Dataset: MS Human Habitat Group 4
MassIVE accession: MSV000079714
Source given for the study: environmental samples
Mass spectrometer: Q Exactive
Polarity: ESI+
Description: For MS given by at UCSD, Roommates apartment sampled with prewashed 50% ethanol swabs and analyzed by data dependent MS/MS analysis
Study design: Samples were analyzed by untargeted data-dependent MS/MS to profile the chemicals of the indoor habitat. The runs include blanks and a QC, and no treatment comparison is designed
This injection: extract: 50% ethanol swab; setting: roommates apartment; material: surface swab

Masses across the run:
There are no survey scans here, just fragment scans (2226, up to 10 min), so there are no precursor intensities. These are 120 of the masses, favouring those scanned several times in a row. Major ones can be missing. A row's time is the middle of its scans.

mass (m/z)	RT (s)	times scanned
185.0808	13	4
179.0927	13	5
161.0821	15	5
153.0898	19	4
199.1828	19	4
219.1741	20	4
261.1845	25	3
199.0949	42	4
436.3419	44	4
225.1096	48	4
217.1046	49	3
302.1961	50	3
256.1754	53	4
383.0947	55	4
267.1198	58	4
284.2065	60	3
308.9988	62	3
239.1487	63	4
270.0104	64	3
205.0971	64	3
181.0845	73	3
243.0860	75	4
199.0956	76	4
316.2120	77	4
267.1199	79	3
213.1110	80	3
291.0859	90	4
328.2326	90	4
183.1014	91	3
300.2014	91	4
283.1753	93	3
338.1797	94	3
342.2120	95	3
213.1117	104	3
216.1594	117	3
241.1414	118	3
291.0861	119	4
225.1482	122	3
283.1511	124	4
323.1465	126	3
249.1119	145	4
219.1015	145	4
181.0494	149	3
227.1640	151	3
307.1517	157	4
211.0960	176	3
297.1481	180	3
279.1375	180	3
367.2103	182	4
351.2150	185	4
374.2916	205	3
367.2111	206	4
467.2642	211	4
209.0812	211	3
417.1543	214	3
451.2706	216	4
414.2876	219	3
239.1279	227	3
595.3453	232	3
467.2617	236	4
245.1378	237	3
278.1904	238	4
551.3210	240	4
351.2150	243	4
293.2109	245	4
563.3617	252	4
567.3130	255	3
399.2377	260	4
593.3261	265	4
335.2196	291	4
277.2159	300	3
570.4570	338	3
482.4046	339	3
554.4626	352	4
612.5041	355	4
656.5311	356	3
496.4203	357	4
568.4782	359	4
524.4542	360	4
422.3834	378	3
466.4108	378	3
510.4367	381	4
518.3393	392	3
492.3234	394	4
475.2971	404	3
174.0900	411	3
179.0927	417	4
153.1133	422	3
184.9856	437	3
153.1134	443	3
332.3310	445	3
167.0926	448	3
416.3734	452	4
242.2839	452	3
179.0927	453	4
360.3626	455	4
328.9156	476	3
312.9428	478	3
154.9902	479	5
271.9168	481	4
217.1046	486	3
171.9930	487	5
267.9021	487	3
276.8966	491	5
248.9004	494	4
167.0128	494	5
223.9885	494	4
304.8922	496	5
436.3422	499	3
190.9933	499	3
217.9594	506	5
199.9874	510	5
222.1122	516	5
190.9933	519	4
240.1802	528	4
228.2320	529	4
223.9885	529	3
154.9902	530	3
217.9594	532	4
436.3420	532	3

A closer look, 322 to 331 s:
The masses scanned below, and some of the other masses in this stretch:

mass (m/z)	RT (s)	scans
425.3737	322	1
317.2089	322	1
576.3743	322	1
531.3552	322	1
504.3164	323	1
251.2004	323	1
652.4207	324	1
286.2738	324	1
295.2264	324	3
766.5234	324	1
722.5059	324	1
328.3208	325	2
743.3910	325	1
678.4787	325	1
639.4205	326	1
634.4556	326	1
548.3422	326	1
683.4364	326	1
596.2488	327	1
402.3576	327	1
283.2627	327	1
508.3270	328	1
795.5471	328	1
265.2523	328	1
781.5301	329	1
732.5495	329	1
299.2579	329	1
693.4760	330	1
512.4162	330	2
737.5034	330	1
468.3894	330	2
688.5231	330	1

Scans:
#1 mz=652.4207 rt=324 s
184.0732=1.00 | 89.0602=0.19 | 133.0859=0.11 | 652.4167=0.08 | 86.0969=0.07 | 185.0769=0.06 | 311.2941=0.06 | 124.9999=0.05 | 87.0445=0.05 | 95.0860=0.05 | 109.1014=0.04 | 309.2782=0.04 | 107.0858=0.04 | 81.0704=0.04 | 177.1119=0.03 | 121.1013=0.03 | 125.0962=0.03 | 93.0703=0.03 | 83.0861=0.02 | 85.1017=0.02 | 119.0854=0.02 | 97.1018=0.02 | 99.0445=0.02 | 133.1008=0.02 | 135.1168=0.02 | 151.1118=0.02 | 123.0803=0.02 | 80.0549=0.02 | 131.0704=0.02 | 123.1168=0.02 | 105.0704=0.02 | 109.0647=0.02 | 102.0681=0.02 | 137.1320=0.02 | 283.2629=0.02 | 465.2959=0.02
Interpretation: Best ion formula, uncertain: C32H63NO10P+. Estimated probability 0.89.
Peak assignments: 86.0969 C5H12N+; 87.0445 C4H7O2+; 89.0602 C4H9O2+; 95.0860 C7H11+; 107.0858 C8H11+; 109.1014 C8H13+; 124.9999 C2H6O4P+; 133.0859 C6H13O3+; 184.0732 C5H15NO4P+; 309.2782 C20H37O2+; 311.2941 C20H39O2+; 652.4167 precursor

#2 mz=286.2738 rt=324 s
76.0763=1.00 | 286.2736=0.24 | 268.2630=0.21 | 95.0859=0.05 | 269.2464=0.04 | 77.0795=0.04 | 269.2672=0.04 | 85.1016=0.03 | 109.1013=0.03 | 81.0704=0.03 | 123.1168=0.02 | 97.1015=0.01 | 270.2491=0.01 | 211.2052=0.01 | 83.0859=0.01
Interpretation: Tentatively N-(2-hydroxypropyl)tetradecanamide, CCCCCCCCCCCCCC(=O)NCC(C)O or a related isomer (C17H35NO2, [M+H]+). Estimated probability 0.63.
Peak assignments: 76.0763 C3H10NO+; 95.0859 C7H11+; 268.2630 C17H34NO+ (loss of H2O); 286.2736 precursor

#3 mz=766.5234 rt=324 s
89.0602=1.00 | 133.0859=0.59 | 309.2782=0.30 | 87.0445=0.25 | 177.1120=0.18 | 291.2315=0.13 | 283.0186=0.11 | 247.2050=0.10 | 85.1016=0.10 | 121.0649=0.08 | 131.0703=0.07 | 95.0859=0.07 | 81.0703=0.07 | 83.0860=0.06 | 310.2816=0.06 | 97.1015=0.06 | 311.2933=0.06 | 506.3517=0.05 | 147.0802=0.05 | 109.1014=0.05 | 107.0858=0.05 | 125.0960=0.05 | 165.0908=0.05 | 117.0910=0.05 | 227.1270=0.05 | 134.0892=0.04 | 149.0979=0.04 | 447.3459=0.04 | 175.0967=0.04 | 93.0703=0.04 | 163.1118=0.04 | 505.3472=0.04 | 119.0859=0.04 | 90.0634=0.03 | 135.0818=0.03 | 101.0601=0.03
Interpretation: Low-mass fragments fit 133.0859 C6H13O3+, 131.0703 C6H11O3+, 121.0649 C8H9O+, 109.1014 C8H13+, 107.0858 C8H11+, 97.1015 C7H13+, 95.0859 C7H11+, 89.0602 C4H9O2+, 87.0445 C4H7O2+, 85.1016 C6H13+, 83.0860 C6H11+, 81.0703 C6H9+.

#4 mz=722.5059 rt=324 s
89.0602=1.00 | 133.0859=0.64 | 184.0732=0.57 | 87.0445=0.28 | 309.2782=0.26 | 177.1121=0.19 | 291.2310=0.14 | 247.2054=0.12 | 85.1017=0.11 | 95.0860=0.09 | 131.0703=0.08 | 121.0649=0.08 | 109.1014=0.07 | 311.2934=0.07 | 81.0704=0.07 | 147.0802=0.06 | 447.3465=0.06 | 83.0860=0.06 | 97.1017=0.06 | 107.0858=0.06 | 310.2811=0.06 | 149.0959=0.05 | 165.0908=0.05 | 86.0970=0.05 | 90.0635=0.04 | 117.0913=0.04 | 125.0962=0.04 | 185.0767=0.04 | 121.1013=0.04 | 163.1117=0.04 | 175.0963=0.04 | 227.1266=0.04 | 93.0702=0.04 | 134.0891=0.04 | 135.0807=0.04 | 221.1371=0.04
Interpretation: Low-mass fragments fit 133.0859 C6H13O3+, 131.0703 C6H11O3+, 121.0649 C8H9O+, 109.1014 C8H13+, 107.0858 C8H11+, 97.1017 C7H13+, 95.0860 C7H11+, 89.0602 C4H9O2+, 87.0445 C4H7O2+, 85.1017 C6H13+, 83.0860 C6H11+, 81.0704 C6H9+.

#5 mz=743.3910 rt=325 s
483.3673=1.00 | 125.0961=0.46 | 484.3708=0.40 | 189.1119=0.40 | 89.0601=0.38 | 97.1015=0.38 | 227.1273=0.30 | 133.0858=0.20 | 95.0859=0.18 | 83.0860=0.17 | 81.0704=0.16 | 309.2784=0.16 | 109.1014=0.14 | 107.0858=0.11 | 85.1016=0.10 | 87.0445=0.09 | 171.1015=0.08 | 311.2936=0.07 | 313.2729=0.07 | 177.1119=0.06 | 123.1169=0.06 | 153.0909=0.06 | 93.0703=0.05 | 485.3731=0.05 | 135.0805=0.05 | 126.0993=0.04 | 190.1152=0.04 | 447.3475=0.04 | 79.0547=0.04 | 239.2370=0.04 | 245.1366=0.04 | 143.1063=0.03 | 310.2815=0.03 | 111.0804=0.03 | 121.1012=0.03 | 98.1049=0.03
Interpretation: Low-mass fragments fit 133.0858 C6H13O3+, 125.0961 C8H13O+, 123.1169 C9H15+, 109.1014 C8H13+, 107.0858 C8H11+, 97.1015 C7H13+, 95.0859 C7H11+, 93.0703 C7H9+, 89.0601 C4H9O2+, 87.0445 C4H7O2+, 85.1016 C6H13+, 83.0860 C6H11+, 81.0704 C6H9+. Ranked ion formulas (unconfirmed): C41H60O10P+ 0.22.

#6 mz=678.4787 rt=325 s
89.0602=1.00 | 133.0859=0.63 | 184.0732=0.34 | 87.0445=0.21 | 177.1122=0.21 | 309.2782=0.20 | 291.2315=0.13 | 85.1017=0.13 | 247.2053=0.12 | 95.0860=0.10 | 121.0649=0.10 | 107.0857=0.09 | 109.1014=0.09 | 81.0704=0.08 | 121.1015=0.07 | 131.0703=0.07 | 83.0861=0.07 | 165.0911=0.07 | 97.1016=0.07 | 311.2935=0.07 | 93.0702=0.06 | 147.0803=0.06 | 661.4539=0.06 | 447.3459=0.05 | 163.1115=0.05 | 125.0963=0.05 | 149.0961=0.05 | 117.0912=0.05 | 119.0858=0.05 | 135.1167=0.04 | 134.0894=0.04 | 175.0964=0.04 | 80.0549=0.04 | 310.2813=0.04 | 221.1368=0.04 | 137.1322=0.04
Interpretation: Low-mass fragments fit 133.0859 C6H13O3+, 131.0703 C6H11O3+, 125.0963 C8H13O+, 121.1015 C9H13+, 121.0649 C8H9O+, 109.1014 C8H13+, 107.0857 C8H11+, 97.1016 C7H13+, 95.0860 C7H11+, 93.0702 C7H9+, 89.0602 C4H9O2+, 87.0445 C4H7O2+, 85.1017 C6H13+, 83.0861 C6H11+, 81.0704 C6H9+.

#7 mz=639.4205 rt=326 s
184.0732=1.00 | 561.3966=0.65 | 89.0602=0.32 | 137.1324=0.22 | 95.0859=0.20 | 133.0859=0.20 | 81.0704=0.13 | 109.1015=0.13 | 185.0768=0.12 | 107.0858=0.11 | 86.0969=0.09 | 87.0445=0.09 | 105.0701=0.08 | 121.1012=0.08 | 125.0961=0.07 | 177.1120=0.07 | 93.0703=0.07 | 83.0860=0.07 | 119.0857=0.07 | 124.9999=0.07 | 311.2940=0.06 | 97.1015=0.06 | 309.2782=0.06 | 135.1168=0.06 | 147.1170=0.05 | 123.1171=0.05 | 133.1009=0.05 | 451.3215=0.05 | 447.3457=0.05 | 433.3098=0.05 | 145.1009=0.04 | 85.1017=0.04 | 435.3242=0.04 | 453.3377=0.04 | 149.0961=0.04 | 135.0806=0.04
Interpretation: Low-mass fragments fit 147.1170 C11H15+, 137.1324 C10H17+, 135.1168 C10H15+, 133.1009 C10H13+, 133.0859 C6H13O3+, 125.0961 C8H13O+, 123.1171 C9H15+, 121.1012 C9H13+, 119.0857 C9H11+, 109.1015 C8H13+, 107.0858 C8H11+, 105.0701 C8H9+, 97.1015 C7H13+, 95.0859 C7H11+, 93.0703 C7H9+, 89.0602 C4H9O2+, 87.0445 C4H7O2+, 86.0969 C5H12N+, 83.0860 C6H11+, 81.0704 C6H9+.

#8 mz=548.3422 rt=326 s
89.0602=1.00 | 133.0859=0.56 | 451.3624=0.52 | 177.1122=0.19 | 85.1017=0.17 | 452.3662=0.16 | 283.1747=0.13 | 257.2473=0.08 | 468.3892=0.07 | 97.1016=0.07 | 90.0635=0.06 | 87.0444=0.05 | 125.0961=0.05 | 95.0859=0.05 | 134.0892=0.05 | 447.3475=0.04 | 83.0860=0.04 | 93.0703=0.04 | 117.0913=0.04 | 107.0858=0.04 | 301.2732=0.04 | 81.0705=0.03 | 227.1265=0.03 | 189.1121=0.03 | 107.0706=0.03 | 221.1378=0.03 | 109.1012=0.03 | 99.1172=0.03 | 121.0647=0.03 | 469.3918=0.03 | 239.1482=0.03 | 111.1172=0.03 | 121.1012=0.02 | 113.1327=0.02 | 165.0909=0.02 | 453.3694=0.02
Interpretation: Tentatively CCCCCCCCCCCCOCCOCCOCCOCCOCCOCCOS(=O)(=O)O or a related isomer (C24H50O10S, [M+NH4]+). Estimated probability 0.68.
Peak assignments: 85.1017 C6H13+; 87.0444 C4H7O2+; 89.0602 C4H9O2+; 95.0859 C7H11+; 97.1016 C7H13+; 125.0961 C8H13O+; 133.0859 C6H13O3+; 177.1122 C8H17O4+; 257.2473 C16H33O2+; 283.1747 C12H27O7+; 451.3624 C24H51O7+ (loss of H3NO3S)

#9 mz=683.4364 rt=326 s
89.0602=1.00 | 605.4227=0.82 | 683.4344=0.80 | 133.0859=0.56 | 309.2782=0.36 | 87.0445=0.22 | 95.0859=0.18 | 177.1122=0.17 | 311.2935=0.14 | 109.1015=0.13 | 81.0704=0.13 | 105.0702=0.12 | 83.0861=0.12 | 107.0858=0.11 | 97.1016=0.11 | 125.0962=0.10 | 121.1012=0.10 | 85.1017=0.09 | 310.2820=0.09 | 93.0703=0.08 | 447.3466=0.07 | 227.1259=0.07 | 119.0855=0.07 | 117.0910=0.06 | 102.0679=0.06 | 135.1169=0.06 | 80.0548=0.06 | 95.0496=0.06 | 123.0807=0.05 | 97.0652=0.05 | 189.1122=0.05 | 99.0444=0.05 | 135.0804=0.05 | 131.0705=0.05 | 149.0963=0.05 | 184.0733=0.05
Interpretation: Likely formula C35H64O11 ([M+Na]+, ion C35H64NaO11+). Another ion of the same compound would help confirm this. Estimated probability 0.72.
Peak assignments: 81.0704 C6H9+; 83.0861 C6H11+; 85.1017 C6H13+; 87.0445 C4H7O2+; 89.0602 C4H9O2+; 93.0703 C7H9+; 95.0496 C6H7O+; 95.0859 C7H11+; 97.0652 C6H9O+; 97.1016 C7H13+; 99.0444 C5H7O2+; 105.0702 C8H9+; 107.0858 C8H11+; 109.1015 C8H13+; 117.0910 C6H13O2+; 119.0855 C9H11+; 121.1012 C9H13+; 123.0807 C8H11O+; 125.0962 C8H13O+; 131.0705 C6H11O3+; 133.0859 C6H13O3+; 135.0804 C9H11O+; 135.1169 C10H15+; 149.0963 C10H13O+; 177.1122 C8H17O4+; 189.1122 C9H17O4+; 227.1259 C10H20NaO4+; 309.2782 C20H37O2+; 311.2935 C20H39O2+; 683.4344 precursor

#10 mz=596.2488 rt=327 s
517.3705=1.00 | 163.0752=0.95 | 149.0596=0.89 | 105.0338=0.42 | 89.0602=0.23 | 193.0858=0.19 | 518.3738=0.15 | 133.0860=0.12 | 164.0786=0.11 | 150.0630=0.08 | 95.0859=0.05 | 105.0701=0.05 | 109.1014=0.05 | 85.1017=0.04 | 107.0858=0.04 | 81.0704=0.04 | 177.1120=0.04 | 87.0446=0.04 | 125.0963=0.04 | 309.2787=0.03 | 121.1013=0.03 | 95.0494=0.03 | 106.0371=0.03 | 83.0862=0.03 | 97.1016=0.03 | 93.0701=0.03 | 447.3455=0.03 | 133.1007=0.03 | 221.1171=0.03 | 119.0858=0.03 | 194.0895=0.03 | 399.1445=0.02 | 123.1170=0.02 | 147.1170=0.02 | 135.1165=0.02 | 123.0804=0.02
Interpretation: Low-mass fragments fit 133.0860 C6H13O3+, 95.0859 C7H11+, 89.0602 C4H9O2+.

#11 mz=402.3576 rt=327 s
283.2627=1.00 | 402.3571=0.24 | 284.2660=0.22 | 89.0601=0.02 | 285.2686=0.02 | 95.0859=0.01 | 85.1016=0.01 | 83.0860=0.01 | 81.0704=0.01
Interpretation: [M]+ of C23H48NO4; probably 2-hexadecanoyloxyethyl-bis(2-hydroxyethyl)-methylazanium, CCCCCCCCCCCCCCCC(=O)OCC[N+](C)(CCO)CCO or a near isomer. Estimated probability 0.70.
Peak assignments: 283.2627 C18H35O2+ (loss of C5H13NO2); 402.3571 precursor

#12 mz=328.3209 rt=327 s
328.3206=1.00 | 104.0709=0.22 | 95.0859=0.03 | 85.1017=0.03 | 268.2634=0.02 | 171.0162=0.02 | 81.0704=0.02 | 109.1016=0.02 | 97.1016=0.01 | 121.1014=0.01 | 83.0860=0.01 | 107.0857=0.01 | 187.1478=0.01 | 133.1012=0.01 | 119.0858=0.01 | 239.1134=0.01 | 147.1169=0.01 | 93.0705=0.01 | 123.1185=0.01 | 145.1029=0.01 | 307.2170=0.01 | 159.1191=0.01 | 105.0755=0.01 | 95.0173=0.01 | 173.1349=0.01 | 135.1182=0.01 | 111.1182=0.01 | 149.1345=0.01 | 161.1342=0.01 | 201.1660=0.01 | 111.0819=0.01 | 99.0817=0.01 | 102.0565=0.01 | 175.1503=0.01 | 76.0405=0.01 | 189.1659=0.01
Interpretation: Likely formula C20H41NO2 ([M+H]+, ion C20H42NO2+). Estimated probability 0.75.
Peak assignments: 81.0704 C6H9+; 83.0860 C6H11+; 85.1017 C6H13+; 93.0705 C7H9+; 95.0859 C7H11+; 97.1016 C7H13+; 104.0709 C4H10NO2+; 107.0857 C8H11+; 109.1016 C8H13+; 119.0858 C9H11+; 121.1014 C9H13+; 133.1012 C10H13+; 147.1169 C11H15+; 268.2634 C17H34NO+ (loss of C3H8O); 328.3206 precursor

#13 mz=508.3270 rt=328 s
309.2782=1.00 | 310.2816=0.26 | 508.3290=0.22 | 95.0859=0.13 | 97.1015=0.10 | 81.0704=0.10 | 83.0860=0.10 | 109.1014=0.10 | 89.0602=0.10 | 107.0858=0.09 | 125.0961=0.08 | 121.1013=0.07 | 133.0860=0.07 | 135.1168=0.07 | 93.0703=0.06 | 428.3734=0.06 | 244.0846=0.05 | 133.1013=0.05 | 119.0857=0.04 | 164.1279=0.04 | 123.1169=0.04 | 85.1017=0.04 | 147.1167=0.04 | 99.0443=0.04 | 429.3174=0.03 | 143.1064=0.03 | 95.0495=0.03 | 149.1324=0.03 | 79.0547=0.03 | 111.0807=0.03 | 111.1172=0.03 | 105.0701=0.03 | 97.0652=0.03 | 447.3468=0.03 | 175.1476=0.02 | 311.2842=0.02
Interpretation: Ranked ion formulas (unconfirmed): C28H46NO7+ 0.63. Assuming C28H46NO7+: assigned ions: 309.2782 C20H37O2+, 164.1279 C7H18NO3+, 135.1168 C10H15+, 133.1013 C10H13+, 125.0961 C8H13O+, 121.1013 C9H13+, 119.0857 C9H11+, 109.1014 C8H13+, 107.0858 C8H11+, 97.1015 C7H13+, 95.0859 C7H11+, 93.0703 C7H9+, 83.0860 C6H11+, 81.0704 C6H9+.

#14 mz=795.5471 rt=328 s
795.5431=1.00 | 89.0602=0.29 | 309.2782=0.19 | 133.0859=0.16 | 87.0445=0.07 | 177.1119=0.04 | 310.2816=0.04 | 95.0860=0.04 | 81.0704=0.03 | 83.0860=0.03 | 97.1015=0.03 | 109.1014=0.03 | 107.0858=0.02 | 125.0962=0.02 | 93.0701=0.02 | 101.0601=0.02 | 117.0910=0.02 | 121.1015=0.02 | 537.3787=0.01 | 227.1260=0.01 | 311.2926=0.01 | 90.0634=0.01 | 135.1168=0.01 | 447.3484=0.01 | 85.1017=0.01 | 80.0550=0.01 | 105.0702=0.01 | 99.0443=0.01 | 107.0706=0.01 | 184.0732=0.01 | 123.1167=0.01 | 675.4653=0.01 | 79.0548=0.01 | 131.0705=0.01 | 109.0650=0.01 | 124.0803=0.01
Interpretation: Best ion formula, uncertain: C39H80NaO14+. Another ion of the same compound would help confirm this. Estimated probability 0.65.
Peak assignments: 81.0704 C6H9+; 83.0860 C6H11+; 85.1017 C6H13+; 87.0445 C4H7O2+; 89.0602 C4H9O2+; 93.0701 C7H9+; 95.0860 C7H11+; 97.1015 C7H13+; 99.0443 C5H7O2+; 101.0601 C5H9O2+; 105.0702 C8H9+; 107.0706 C4H11O3+; 107.0858 C8H11+; 109.1014 C8H13+; 117.0910 C6H13O2+; 121.1015 C9H13+; 125.0962 C8H13O+; 133.0859 C6H13O3+; 135.1168 C10H15+; 177.1119 C8H17O4+; 227.1260 C10H20NaO4+; 309.2782 C20H37O2+; 795.5431 precursor

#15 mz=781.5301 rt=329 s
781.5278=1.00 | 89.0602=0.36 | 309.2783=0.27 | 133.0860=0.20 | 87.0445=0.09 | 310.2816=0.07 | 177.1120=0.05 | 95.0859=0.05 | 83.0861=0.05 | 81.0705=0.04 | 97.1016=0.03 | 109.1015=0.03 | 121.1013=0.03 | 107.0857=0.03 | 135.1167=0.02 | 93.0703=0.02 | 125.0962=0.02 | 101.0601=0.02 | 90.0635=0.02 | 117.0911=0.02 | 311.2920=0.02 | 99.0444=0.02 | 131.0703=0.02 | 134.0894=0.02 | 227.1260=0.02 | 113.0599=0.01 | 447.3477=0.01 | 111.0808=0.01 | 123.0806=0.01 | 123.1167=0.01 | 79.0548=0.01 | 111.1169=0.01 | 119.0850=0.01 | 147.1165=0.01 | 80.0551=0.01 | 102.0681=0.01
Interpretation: Likely formula C38H78O14 ([M+Na]+, ion C38H78NaO14+). Another ion of the same compound would help confirm this. Estimated probability 0.70.
Peak assignments: 81.0705 C6H9+; 83.0861 C6H11+; 87.0445 C4H7O2+; 89.0602 C4H9O2+; 93.0703 C7H9+; 95.0859 C7H11+; 97.1016 C7H13+; 99.0444 C5H7O2+; 101.0601 C5H9O2+; 107.0857 C8H11+; 109.1015 C8H13+; 117.0911 C6H13O2+; 121.1013 C9H13+; 125.0962 C8H13O+; 131.0703 C6H11O3+; 133.0860 C6H13O3+; 135.1167 C10H15+; 177.1120 C8H17O4+; 227.1260 C10H20NaO4+; 309.2783 C20H37O2+; 781.5278 precursor

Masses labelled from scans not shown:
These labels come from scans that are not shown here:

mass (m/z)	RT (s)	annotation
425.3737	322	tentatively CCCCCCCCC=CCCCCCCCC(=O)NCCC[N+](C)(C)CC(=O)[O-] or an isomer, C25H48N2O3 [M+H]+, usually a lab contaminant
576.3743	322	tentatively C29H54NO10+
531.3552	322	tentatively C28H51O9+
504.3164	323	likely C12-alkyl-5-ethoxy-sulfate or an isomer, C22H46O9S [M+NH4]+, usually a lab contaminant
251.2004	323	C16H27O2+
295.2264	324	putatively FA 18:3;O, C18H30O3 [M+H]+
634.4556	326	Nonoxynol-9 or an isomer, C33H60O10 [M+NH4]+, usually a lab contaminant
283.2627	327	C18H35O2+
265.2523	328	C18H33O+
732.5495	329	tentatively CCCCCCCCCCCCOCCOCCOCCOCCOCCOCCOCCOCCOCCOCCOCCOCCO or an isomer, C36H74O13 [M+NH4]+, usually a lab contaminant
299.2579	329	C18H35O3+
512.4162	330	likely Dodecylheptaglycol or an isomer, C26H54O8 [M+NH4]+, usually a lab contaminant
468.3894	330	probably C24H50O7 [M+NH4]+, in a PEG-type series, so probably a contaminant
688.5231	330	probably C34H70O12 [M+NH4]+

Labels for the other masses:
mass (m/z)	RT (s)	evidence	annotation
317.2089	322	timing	probably [M+Na]+ of the molecule that gives 295.2264 (putatively FA 18:3;O)
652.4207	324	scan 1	tentatively C32H63NO10P+
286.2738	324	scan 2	tentatively N-(2-hydroxypropyl)tetradecanamide or an isomer, C17H35NO2 [M+H]+, usually a lab contaminant
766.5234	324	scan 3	unassigned
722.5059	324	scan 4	unassigned
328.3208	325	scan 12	probably C20H41NO2 [M+H]+
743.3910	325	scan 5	unassigned
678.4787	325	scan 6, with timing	probably [M+NH4]+ of the molecule that gives 683.4364 (C35H64O11)
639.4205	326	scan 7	unassigned
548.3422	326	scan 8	tentatively CCCCCCCCCCCCOCCOCCOCCOCCOCCOCCOS(=O)(=O)O or an isomer, C24H50O10S [M+NH4]+, usually a lab contaminant
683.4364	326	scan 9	probably C35H64O11 [M+Na]+
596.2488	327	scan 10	unassigned
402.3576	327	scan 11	likely 2-hexadecanoyloxyethyl-bis(2-hydroxyethyl)-methylazanium or an isomer, C23H48NO4 [M]+, usually a lab contaminant
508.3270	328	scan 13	unassigned
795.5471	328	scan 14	tentatively C39H80NaO14+
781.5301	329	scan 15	probably C38H78O14 [M+Na]+
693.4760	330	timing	probably [M+Na]+ of the molecule that gives 688.5231 (C34H70O12)
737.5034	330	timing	probably [M+Na]+ of the molecule that gives 732.5495 (C36H74O13), usually a lab contaminant

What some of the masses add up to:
- At 324 s, 2 masses probably come from one molecule, putatively FA 18:3;O (C18H30O3): 295.2264 [M+H]+ and 317.2089 [M+Na]+.
- At 326 s, 2 masses probably come from one molecule, C35H64O11: 683.4364 [M+Na]+ and 678.4787 [M+NH4]+.
- At 329 s, 2 masses probably come from one molecule, tentatively CCCCCCCCCCCCOCCOCCOCCOCCOCCOCCOCCOCCOCCOCCOCCOCCO or an isomer (C36H74O13), usually a lab contaminant: 732.5495 [M+NH4]+ and 737.5034 [M+Na]+.
- At 330 s, 2 masses probably come from one molecule, C34H70O12: 688.5231 [M+NH4]+ and 693.4760 [M+Na]+.